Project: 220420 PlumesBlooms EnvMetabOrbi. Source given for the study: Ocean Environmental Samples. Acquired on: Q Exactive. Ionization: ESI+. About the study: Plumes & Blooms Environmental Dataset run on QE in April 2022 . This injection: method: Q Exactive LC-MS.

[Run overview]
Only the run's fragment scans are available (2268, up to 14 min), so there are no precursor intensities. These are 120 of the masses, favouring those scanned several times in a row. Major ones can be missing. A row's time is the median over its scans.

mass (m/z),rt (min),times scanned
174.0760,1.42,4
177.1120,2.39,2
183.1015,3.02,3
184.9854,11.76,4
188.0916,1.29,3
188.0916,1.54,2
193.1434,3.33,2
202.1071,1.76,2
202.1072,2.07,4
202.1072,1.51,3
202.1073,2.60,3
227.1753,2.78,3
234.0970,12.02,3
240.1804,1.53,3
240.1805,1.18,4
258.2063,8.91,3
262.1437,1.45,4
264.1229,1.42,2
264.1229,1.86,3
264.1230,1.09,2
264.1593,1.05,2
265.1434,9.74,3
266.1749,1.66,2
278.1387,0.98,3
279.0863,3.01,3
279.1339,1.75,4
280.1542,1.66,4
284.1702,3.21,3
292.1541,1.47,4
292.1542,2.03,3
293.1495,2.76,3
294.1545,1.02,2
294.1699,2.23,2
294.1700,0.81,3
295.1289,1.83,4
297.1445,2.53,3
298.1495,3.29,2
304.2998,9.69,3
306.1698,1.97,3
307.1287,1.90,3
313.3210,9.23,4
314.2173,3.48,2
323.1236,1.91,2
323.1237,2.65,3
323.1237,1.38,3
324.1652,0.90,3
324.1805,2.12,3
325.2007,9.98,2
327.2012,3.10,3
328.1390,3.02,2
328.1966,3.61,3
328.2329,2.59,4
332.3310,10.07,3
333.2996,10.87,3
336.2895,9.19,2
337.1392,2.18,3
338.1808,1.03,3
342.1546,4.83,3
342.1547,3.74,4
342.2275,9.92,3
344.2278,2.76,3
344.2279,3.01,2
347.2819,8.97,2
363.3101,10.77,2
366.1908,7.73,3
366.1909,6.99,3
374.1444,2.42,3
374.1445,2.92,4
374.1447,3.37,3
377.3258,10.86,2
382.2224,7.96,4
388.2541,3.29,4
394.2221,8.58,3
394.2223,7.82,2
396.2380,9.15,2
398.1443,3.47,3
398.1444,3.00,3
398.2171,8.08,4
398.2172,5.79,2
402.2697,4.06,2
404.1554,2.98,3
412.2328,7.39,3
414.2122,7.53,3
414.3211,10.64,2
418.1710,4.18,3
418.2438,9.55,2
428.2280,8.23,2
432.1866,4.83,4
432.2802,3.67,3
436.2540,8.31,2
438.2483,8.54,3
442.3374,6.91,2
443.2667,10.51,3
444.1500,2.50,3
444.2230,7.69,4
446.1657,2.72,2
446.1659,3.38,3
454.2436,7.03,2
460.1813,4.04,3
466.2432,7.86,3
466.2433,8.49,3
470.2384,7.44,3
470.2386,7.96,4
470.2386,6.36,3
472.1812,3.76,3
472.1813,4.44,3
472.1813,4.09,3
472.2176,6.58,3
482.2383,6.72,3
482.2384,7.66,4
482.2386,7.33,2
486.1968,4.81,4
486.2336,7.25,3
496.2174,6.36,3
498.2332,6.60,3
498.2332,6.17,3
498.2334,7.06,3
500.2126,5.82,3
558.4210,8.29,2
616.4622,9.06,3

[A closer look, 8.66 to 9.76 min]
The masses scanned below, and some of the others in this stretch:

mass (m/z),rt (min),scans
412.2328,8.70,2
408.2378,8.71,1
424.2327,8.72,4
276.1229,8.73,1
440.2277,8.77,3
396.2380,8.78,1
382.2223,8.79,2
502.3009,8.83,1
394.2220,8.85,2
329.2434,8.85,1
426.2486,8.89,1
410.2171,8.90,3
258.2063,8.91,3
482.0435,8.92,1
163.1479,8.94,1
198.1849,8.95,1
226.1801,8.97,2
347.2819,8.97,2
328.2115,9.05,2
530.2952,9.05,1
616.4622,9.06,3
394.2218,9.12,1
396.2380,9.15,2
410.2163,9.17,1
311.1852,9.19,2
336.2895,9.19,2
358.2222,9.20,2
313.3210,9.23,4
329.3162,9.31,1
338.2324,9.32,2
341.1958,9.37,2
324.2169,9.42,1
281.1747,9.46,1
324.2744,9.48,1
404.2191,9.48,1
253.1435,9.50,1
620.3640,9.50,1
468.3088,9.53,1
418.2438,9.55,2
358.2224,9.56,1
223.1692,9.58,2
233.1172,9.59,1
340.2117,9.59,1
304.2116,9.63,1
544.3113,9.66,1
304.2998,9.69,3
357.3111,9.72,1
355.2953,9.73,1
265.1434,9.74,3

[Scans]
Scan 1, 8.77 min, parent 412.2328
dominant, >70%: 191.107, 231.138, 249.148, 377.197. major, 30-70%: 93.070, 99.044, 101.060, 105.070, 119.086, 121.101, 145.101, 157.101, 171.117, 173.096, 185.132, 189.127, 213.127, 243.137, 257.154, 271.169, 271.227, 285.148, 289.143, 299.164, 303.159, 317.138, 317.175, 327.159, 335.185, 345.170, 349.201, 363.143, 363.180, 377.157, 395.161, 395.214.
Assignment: C21H34NO7+; most likely C21H30O7 as [M+NH4]+. No structure assigned. Confidence 0.94.
Peak formulas, by exact mass: 93.070 = C7H9+; 99.044 = C5H7O2+; 101.060 = C5H9O2+; 105.070 = C8H9+; 119.086 = C9H11+; 121.101 = C9H13+; 145.101 = C11H13+; 157.101 = C12H13+; 171.117 = C13H15+; 173.096 = C12H13O+; 185.132 = C14H17+; 189.127 = C13H17O+; 191.107 = C12H15O2+; 213.127 = C15H17O+; 231.138 = C15H19O2+; 249.148 = C15H21O3+; 271.169 = C18H23O2+; 271.227 = C16H31O3+; 285.148 = C18H21O3+; 299.164 = C19H23O3+; 303.159 = C18H23O4+; 317.138 = C18H21O5+; 317.175 = C19H25O4+; 327.159 = C20H23O4+; 335.185 = C19H27O5+ (loss of C2H7NO2); 345.170 = C20H25O5+; 349.201 = C20H29O5+ (loss of CH5NO2); 363.180 = C20H27O6+; 377.197 = C21H29O6+ (loss of H2O + NH3)

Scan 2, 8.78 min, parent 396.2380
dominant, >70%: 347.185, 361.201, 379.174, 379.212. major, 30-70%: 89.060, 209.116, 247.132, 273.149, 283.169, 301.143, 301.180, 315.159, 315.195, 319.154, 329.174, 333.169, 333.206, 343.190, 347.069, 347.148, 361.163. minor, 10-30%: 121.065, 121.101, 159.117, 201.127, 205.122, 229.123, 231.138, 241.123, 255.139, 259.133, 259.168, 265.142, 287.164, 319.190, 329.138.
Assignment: C21H34NO6+; most likely C21H30O6 as [M+NH4]+. No structure assigned. Confidence 0.95.
Peak formulas, by exact mass: 121.065 = C8H9O+; 121.101 = C9H13+; 159.117 = C12H15+; 201.127 = C14H17O+; 205.122 = C13H17O2+; 209.116 = C12H17O3+; 231.138 = C15H19O2+; 247.132 = C15H19O3+; 283.169 = C19H23O2+; 287.164 = C18H23O3+; 301.143 = C18H21O4+; 301.180 = C19H25O3+; 315.159 = C19H23O4+; 315.195 = C20H27O3+; 319.154 = C18H23O5+; 319.190 = C19H27O4+ (loss of C2H7NO2); 329.174 = C20H25O4+; 333.169 = C19H25O5+; 333.206 = C20H29O4+ (loss of CH5NO2); 343.190 = C21H27O4+ (loss of 2 H2O + NH3); 347.185 = C20H27O5+; 361.201 = C21H29O5+ (loss of H2O + NH3); 379.212 = C21H31O6+ (loss of NH3)

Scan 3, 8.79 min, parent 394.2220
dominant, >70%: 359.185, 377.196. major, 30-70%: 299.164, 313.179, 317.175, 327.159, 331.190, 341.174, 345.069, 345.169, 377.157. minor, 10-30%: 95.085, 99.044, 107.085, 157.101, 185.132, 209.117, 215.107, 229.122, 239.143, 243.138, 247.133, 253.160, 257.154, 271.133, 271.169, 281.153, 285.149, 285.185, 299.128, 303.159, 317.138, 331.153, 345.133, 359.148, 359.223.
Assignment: C21H32NO6+; most likely C21H28O6 as [M+NH4]+. No structure assigned. Confidence 0.97.
Peak formulas, by exact mass: 95.085 = C7H11+; 99.044 = C5H7O2+; 107.085 = C8H11+; 157.101 = C12H13+; 185.132 = C14H17+; 209.117 = C12H17O3+; 215.107 = C14H15O2+; 229.122 = C15H17O2+; 243.138 = C16H19O2+; 247.133 = C15H19O3+; 253.160 = C18H21O+; 257.154 = C17H21O2+; 271.169 = C18H23O2+; 281.153 = C19H21O2+; 285.149 = C18H21O3+; 285.185 = C19H25O2+; 299.128 = C18H19O4+; 299.164 = C19H23O3+; 303.159 = C18H23O4+ (loss of C3H9NO2); 313.179 = C20H25O3+; 317.138 = C18H21O5+; 317.175 = C19H25O4+ (loss of C2H7NO2); 327.159 = C20H23O4+; 331.153 = C19H23O5+; 331.190 = C20H27O4+ (loss of CH5NO2); 341.174 = C21H25O4+ (loss of 2 H2O + NH3); 345.169 = C20H25O5+; 359.185 = C21H27O5+ (loss of H2O + NH3); 377.196 = C21H29O6+ (loss of NH3)

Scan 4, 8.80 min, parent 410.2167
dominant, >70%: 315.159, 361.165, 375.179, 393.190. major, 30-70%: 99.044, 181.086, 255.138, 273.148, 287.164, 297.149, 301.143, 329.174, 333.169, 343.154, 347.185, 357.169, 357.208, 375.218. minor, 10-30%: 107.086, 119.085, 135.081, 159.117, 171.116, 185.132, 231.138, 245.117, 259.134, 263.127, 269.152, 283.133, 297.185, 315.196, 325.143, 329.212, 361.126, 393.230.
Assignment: C21H32NO7+; most likely C21H28O7 as [M+NH4]+. No structure assigned. Confidence 0.96.
Peak formulas, by exact mass: 99.044 = C5H7O2+; 107.086 = C8H11+; 119.085 = C9H11+; 135.081 = C9H11O+; 159.117 = C12H15+; 171.116 = C13H15+; 181.086 = C10H13O3+; 185.132 = C14H17+; 231.138 = C15H19O2+; 245.117 = C15H17O3+; 259.134 = C16H19O3+; 263.127 = C15H19O4+; 273.148 = C17H21O3+; 283.133 = C18H19O3+; 287.164 = C18H23O3+; 297.149 = C19H21O3+; 297.185 = C20H25O2+; 301.143 = C18H21O4+; 315.159 = C19H23O4+; 315.196 = C20H27O3+ (loss of CH5NO4); 325.143 = C20H21O4+; 329.174 = C20H25O4+; 333.169 = C19H25O5+ (loss of C2H7NO2); 343.154 = C20H23O5+; 347.185 = C20H27O5+ (loss of CH5NO2); 357.169 = C21H25O5+ (loss of 2 H2O + NH3); 361.165 = C20H25O6+; 375.179 = C21H27O6+ (loss of H2O + NH3); 393.190 = C21H29O7+ (loss of NH3)

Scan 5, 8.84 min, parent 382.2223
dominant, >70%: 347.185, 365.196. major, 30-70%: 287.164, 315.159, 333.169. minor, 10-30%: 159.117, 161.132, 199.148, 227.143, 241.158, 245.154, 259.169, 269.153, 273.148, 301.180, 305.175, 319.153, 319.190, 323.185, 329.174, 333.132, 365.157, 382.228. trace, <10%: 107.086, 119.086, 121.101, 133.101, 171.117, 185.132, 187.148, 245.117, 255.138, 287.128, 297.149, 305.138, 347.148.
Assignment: C20H32NO6+; most likely C20H28O6 as [M+NH4]+. No structure assigned. Confidence 0.98.
Peak formulas, by exact mass: 107.086 = C8H11+; 119.086 = C9H11+; 121.101 = C9H13+; 133.101 = C10H13+; 159.117 = C12H15+; 161.132 = C12H17+; 171.117 = C13H15+; 185.132 = C14H17+; 187.148 = C14H19+; 199.148 = C15H19+; 241.158 = C17H21O+; 245.154 = C16H21O2+; 255.138 = C17H19O2+; 259.169 = C17H23O2+; 269.153 = C18H21O2+; 273.148 = C17H21O3+; 287.128 = C17H19O4+; 287.164 = C18H23O3+; 297.149 = C19H21O3+; 301.180 = C19H25O3+; 305.138 = C17H21O5+; 305.175 = C18H25O4+ (loss of C2H7NO2); 315.159 = C19H23O4+; 319.190 = C19H27O4+ (loss of CH5NO2); 323.185 = C18H27O5+ (loss of C2H5NO); 329.174 = C20H25O4+ (loss of 2 H2O + NH3); 333.169 = C19H25O5+; 347.185 = C20H27O5+ (loss of H2O + NH3); 365.196 = C20H29O6+ (loss of NH3)

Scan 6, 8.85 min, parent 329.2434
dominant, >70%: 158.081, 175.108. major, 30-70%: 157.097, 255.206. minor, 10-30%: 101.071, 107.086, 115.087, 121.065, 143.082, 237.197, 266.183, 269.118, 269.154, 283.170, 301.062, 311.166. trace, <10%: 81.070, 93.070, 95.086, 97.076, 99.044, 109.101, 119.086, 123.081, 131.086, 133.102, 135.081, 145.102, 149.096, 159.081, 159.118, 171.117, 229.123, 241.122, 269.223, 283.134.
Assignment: Ion formula probably C17H33N2O4+. The call may need more than this one scan. Confidence 0.65.
Peak formulas, by exact mass: 81.070 = C6H9+; 93.070 = C7H9+; 95.086 = C7H11+; 97.076 = C5H9N2+; 99.044 = C5H7O2+; 101.071 = C4H9N2O+; 107.086 = C8H11+; 109.101 = C8H13+; 115.087 = C5H11N2O+; 119.086 = C9H11+; 121.065 = C8H9O+; 123.081 = C8H11O+; 131.086 = C10H11+; 133.102 = C10H13+; 135.081 = C9H11O+; 143.082 = C6H11N2O2+; 145.102 = C11H13+; 149.096 = C10H13O+; 157.097 = C7H13N2O2+; 158.081 = C7H12NO3+; 159.081 = C11H11O+; 159.118 = C12H15+; 171.117 = C13H15+; 175.108 = C7H15N2O3+; 237.197 = C14H25N2O+ (loss of C3H8O3); 255.206 = C14H27N2O2+ (loss of C3H6O2); 269.223 = C15H29N2O2+ (loss of C2H4O2)

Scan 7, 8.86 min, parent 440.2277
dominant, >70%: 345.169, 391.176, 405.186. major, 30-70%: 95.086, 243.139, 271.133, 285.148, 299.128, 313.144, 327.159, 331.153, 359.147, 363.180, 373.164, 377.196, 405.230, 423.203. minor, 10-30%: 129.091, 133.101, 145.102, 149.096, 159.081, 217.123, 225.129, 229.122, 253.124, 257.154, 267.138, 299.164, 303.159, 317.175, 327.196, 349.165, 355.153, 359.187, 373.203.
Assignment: C22H34NO8+; most likely C22H30O8 as [M+NH4]+. No structure assigned. Confidence 0.95.
Peak formulas, by exact mass: 95.086 = C7H11+; 129.091 = C7H13O2+; 133.101 = C10H13+; 145.102 = C11H13+; 149.096 = C10H13O+; 159.081 = C11H11O+; 217.123 = C14H17O2+; 229.122 = C15H17O2+; 243.139 = C16H19O2+; 257.154 = C17H21O2+; 299.164 = C19H23O3+; 303.159 = C18H23O4+; 313.144 = C19H21O4+; 317.175 = C19H25O4+; 327.159 = C20H23O4+; 327.196 = C21H27O3+; 331.153 = C19H23O5+; 345.169 = C20H25O5+; 349.165 = C19H25O6+ (loss of C3H9NO2); 355.153 = C21H23O5+; 363.180 = C20H27O6+ (loss of C2H7NO2); 373.164 = C21H25O6+; 377.196 = C21H29O6+ (loss of CH5NO2); 391.176 = C21H27O7+; 423.203 = C22H31O8+ (loss of NH3)

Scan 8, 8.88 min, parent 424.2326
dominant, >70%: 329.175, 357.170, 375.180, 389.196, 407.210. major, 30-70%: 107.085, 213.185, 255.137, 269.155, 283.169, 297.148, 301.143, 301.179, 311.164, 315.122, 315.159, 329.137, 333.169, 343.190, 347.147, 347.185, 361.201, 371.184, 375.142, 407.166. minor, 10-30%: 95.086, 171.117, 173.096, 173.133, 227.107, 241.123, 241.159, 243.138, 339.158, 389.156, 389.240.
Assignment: C22H34NO7+; most likely C22H30O7 as [M+NH4]+. No structure assigned. Confidence 0.94.
Peak formulas, by exact mass: 95.086 = C7H11+; 107.085 = C8H11+; 171.117 = C13H15+; 173.096 = C12H13O+; 173.133 = C13H17+; 213.185 = C13H25O2+; 227.107 = C15H15O2+; 241.159 = C17H21O+; 243.138 = C16H19O2+; 283.169 = C19H23O2+; 297.148 = C19H21O3+; 301.179 = C19H25O3+; 311.164 = C20H23O3+; 315.159 = C19H23O4+; 329.175 = C20H25O4+; 333.169 = C19H25O5+ (loss of C3H9NO2); 339.158 = C21H23O4+; 343.190 = C21H27O4+; 347.185 = C20H27O5+ (loss of C2H7NO2); 357.170 = C21H25O5+; 361.201 = C21H29O5+ (loss of CH5NO2); 375.180 = C21H27O6+; 389.196 = C22H29O6+ (loss of H2O + NH3)

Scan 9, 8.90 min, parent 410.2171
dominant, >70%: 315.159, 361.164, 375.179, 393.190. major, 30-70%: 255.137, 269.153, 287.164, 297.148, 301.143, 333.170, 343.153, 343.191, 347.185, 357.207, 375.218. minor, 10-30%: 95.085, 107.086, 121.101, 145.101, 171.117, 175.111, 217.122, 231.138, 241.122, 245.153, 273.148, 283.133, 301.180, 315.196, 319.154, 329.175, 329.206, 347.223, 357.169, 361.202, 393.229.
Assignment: C21H32NO7+; most likely C21H28O7 as [M+NH4]+. No structure assigned. Confidence 0.95.
Peak formulas, by exact mass: 95.085 = C7H11+; 107.086 = C8H11+; 121.101 = C9H13+; 145.101 = C11H13+; 171.117 = C13H15+; 175.111 = C12H15O+; 217.122 = C14H17O2+; 231.138 = C15H19O2+; 245.153 = C16H21O2+; 269.153 = C18H21O2+; 273.148 = C17H21O3+; 283.133 = C18H19O3+; 287.164 = C18H23O3+; 297.148 = C19H21O3+; 301.143 = C18H21O4+; 301.180 = C19H25O3+; 315.159 = C19H23O4+; 315.196 = C20H27O3+ (loss of CH5NO4); 319.154 = C18H23O5+ (loss of C3H9NO2); 329.175 = C20H25O4+; 333.170 = C19H25O5+ (loss of C2H7NO2); 343.153 = C20H23O5+; 347.185 = C20H27O5+ (loss of CH5NO2); 357.169 = C21H25O5+ (loss of 2 H2O + NH3); 361.164 = C20H25O6+; 375.179 = C21H27O6+ (loss of H2O + NH3); 393.190 = C21H29O7+ (loss of NH3)

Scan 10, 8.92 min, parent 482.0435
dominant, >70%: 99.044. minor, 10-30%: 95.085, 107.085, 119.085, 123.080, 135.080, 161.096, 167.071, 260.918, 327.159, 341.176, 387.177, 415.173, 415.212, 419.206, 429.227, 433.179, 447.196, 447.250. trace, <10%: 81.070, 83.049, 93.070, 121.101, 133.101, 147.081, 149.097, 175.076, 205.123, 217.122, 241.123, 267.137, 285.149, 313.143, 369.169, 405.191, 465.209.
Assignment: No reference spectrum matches. Formula: undetermined. Fragments with one fitting formula: 167.071 C9H11O3+, 149.097 C10H13O+, 135.080 C9H11O+, 133.101 C10H13+, 123.080 C8H11O+, 121.101 C9H13+, 119.085 C9H11+, 107.085 C8H11+, 99.044 C5H7O2+, 95.085 C7H11+, 93.070 C7H9+, 83.049 C5H7O+, 81.070 C6H9+.

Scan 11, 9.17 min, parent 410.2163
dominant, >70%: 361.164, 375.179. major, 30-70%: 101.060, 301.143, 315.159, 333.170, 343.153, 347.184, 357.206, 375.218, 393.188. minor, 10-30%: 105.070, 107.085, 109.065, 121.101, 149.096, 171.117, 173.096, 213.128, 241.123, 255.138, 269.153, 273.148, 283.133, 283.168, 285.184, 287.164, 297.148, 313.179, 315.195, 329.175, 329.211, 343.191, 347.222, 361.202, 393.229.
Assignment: C21H32NO7+; most likely C21H28O7 as [M+NH4]+. No structure assigned. Confidence 0.89.
Peak formulas, by exact mass: 101.060 = C5H9O2+; 105.070 = C8H9+; 107.085 = C8H11+; 109.065 = C7H9O+; 121.101 = C9H13+; 149.096 = C10H13O+; 171.117 = C13H15+; 173.096 = C12H13O+; 213.128 = C15H17O+; 269.153 = C18H21O2+; 273.148 = C17H21O3+; 283.133 = C18H19O3+; 283.168 = C19H23O2+; 285.184 = C19H25O2+; 287.164 = C18H23O3+; 297.148 = C19H21O3+; 301.143 = C18H21O4+; 315.159 = C19H23O4+; 315.195 = C20H27O3+ (loss of CH5NO4); 329.175 = C20H25O4+; 333.170 = C19H25O5+ (loss of C2H7NO2); 343.153 = C20H23O5+; 347.184 = C20H27O5+ (loss of CH5NO2); 361.164 = C20H25O6+; 375.179 = C21H27O6+ (loss of H2O + NH3)

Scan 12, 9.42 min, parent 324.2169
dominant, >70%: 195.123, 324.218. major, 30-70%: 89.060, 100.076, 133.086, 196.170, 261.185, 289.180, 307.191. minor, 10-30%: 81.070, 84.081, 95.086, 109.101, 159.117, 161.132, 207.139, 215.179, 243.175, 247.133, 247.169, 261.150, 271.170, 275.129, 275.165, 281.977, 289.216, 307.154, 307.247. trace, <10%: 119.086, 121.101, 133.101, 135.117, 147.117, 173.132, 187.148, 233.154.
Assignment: Ion formula probably C18H30NO4+. Confidence 0.88.
Peak formulas, by exact mass: 81.070 = C6H9+; 84.081 = C5H10N+; 95.086 = C7H11+; 100.076 = C5H10NO+; 109.101 = C8H13+; 119.086 = C9H11+; 121.101 = C9H13+; 133.101 = C10H13+; 135.117 = C10H15+; 147.117 = C11H15+; 159.117 = C12H15+; 161.132 = C12H17+; 173.132 = C13H17+; 187.148 = C14H19+; 196.170 = C12H22NO+; 207.139 = C13H19O2+; 215.179 = C16H23+; 233.154 = C15H21O2+ (loss of C3H9NO2); 243.175 = C17H23O+; 247.133 = C15H19O3+; 247.169 = C16H23O2+ (loss of C2H7NO2); 261.185 = C17H25O2+ (loss of CH5NO2); 271.170 = C18H23O2+ (loss of 2 H2O + NH3); 275.165 = C17H23O3+; 289.180 = C18H25O3+ (loss of H2O + NH3); 307.191 = C18H27O4+ (loss of NH3); 324.218 = C18H30NO4+ (precursor)

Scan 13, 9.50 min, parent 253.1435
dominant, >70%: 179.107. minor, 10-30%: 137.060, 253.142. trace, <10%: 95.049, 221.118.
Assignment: C14H21O4+; most likely C14H20O4 as [M+H]+. No structure assigned. Confidence 0.89.
Peak formulas, by exact mass: 95.049 = C6H7O+; 137.060 = C8H9O2+; 179.107 = C11H15O2+ (loss of C3H6O2); 221.118 = C13H17O3+ (loss of CH4O); 253.142 = C14H21O4+ (precursor)

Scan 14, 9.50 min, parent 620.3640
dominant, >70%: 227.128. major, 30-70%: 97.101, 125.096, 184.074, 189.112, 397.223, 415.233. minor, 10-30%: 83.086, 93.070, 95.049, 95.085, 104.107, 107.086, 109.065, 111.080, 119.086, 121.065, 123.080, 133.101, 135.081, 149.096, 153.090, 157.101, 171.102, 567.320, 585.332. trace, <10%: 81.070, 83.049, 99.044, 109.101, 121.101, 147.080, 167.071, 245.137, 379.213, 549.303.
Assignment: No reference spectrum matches. Ranked ion formulas (unconfirmed): C30H54NO12+ 0.56. Assuming C30H54NO12+: fragments: 415.233 C21H35O8+, 397.223 C21H33O7+, 227.128 C12H19O4+, 189.112 C9H17O4+, 171.102 C9H15O3+, 167.071 C9H11O3+, 157.101 C12H13+, 153.090 C9H13O2+, 149.096 C10H13O+, 147.080 C10H11O+, 135.081 C9H11O+, 133.101 C10H13+, 125.096 C8H13O+, 123.080 C8H11O+, 121.101 C9H13+, 121.065 C8H9O+, 119.086 C9H11+, 111.080 C7H11O+, 109.101 C8H13+, 109.065 C7H9O+, 107.086 C8H11+, 99.044 C5H7O2+, 97.101 C7H13+, 95.085 C7H11+, 95.049 C6H7O+, 93.070 C7H9+, 83.086 C6H11+, 83.049 C5H7O+, 81.070 C6H9+.

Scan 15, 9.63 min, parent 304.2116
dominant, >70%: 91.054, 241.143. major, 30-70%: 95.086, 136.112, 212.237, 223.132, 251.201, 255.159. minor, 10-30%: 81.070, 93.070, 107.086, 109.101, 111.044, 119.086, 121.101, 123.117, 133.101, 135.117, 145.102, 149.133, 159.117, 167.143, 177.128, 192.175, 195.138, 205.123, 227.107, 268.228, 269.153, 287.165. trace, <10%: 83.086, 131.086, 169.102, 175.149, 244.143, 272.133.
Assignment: Ion formula probably C15H30NO5+. Confidence 0.84.
Peak formulas, by exact mass: 81.070 = C6H9+; 83.086 = C6H11+; 91.054 = C7H7+; 93.070 = C7H9+; 95.086 = C7H11+; 107.086 = C8H11+; 109.101 = C8H13+; 111.044 = C6H7O2+; 119.086 = C9H11+; 121.101 = C9H13+; 123.117 = C9H15+; 131.086 = C10H11+; 133.101 = C10H13+; 135.117 = C10H15+; 145.102 = C11H13+; 149.133 = C11H17+; 159.117 = C12H15+; 167.143 = C11H19O+; 175.149 = C13H19+; 177.128 = C12H17O+; 192.175 = C13H22N+; 195.138 = C12H19O2+; 205.123 = C13H17O2+; 223.132 = C13H19O3+; 241.143 = C13H21O4+; 255.159 = C14H23O4+

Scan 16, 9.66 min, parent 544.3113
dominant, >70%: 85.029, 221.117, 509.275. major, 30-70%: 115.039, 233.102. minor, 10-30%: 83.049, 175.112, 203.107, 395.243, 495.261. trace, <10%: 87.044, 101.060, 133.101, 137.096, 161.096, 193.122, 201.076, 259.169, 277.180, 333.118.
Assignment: C27H46NO10+; most likely C27H42O10 as [M+NH4]+. No structure assigned. Confidence 0.99.
Peak formulas, by exact mass: 83.049 = C5H7O+; 85.029 = C4H5O2+; 87.044 = C4H7O2+; 115.039 = C5H7O3+; 161.096 = C11H13O+; 175.112 = C12H15O+; 201.076 = C9H13O5+; 203.107 = C13H15O2+; 221.117 = C13H17O3+; 233.102 = C10H17O6+; 259.169 = C17H23O2+; 277.180 = C17H25O3+; 333.118 = C14H21O9+; 395.243 = C22H35O6+; 509.275 = C27H41O9+ (loss of H2O + NH3)

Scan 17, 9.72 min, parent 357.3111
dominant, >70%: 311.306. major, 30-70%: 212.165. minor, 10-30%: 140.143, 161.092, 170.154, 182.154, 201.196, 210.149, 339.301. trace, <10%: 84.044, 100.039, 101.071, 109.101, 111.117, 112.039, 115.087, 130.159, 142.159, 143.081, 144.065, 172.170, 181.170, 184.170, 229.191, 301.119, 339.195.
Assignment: C20H41N2O3+; most likely C20H40N2O3 as [M+H]+. No structure assigned. Confidence 0.94.
Peak formulas, by exact mass: 112.039 = C5H6NO2+; 130.159 = C8H20N+; 140.143 = C9H18N+; 142.159 = C9H20N+; 143.081 = C6H11N2O2+; 144.065 = C6H10NO3+; 161.092 = C6H13N2O3+; 170.154 = C10H20NO+; 172.170 = C10H22NO+; 182.154 = C11H20NO+; 184.170 = C11H22NO+; 201.196 = C11H25N2O+; 212.165 = C12H22NO2+; 229.191 = C12H25N2O2+; 311.306 = C19H39N2O+ (loss of CH2O2); 339.301 = C20H39N2O2+ (loss of H2O)

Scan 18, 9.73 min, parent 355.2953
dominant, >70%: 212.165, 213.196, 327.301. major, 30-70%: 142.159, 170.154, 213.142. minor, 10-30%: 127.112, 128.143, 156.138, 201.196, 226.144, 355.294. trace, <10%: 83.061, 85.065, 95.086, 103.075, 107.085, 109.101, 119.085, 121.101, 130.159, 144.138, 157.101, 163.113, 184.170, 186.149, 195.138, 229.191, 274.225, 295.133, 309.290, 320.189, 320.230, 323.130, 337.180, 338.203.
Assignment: C20H39N2O3+; most likely C20H38N2O3 as [M+H]+. No structure assigned. Confidence 0.86.
Peak formulas, by exact mass: 83.061 = C4H7N2+; 85.065 = C5H9O+; 95.086 = C7H11+; 103.075 = C5H11O2+; 107.085 = C8H11+; 109.101 = C8H13+; 119.085 = C9H11+; 121.101 = C9H13+; 127.112 = C8H15O+; 128.143 = C8H18N+; 130.159 = C8H20N+; 142.159 = C9H20N+; 144.138 = C8H18NO+; 156.138 = C9H18NO+; 163.113 = C11H15O+; 170.154 = C10H20NO+; 184.170 = C11H22NO+; 186.149 = C10H20NO2+; 195.138 = C12H19O2+; 201.196 = C11H25N2O+; 212.165 = C12H22NO2+; 213.196 = C12H25N2O+; 226.144 = C12H20NO3+; 229.191 = C12H25N2O2+; 327.301 = C19H39N2O2+ (loss of CO); 355.294 = C20H39N2O3+ (precursor)

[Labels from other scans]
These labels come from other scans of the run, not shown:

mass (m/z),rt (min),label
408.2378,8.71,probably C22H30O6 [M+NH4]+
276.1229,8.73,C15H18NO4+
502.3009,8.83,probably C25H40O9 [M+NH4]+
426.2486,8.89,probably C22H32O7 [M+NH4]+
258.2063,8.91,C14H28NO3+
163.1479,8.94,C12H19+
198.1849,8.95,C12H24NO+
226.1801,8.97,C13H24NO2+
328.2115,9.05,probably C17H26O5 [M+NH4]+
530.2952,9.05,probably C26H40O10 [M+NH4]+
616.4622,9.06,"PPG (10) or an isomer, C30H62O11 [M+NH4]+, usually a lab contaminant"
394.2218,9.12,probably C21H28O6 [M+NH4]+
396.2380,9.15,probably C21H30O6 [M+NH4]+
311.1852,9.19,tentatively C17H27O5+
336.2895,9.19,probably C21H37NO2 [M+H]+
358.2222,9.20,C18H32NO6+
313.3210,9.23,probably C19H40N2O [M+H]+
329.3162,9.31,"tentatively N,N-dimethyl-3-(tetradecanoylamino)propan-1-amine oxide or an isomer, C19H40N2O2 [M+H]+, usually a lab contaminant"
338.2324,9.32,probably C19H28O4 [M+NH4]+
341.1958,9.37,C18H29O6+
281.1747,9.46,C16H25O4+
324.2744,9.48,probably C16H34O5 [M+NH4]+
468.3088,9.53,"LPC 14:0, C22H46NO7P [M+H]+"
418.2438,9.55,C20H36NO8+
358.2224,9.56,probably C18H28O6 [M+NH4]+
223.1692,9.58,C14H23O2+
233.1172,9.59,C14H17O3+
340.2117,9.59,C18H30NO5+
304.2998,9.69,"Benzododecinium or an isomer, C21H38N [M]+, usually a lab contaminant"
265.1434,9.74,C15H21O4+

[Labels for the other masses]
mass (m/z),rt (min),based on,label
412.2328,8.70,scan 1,probably C21H30O7 [M+NH4]+
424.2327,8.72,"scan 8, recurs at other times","probably C22H30O7 [M+NH4]+ (perhaps background, or a peak's tail)"
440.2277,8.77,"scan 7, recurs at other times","probably C22H30O8 [M+NH4]+ (perhaps background, or a peak's tail)"
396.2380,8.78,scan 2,probably C21H30O6 [M+NH4]+
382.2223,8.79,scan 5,probably C20H28O6 [M+NH4]+
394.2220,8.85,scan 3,probably C21H28O6 [M+NH4]+
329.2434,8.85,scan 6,tentatively C17H33N2O4+
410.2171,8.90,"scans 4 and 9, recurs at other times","probably C21H28O7 [M+NH4]+ (perhaps background, or a peak's tail)"
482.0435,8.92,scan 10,no label
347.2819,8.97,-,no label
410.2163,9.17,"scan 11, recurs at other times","probably C21H28O7 [M+NH4]+ (perhaps background, or a peak's tail)"
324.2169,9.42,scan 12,tentatively C18H30NO4+
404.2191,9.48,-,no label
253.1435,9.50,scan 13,probably C14H20O4 [M+H]+
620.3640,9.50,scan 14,no label
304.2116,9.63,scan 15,tentatively C15H30NO5+
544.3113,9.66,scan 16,probably C27H42O10 [M+NH4]+
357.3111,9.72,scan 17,probably C20H40N2O3 [M+H]+
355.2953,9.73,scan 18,probably C20H38N2O3 [M+H]+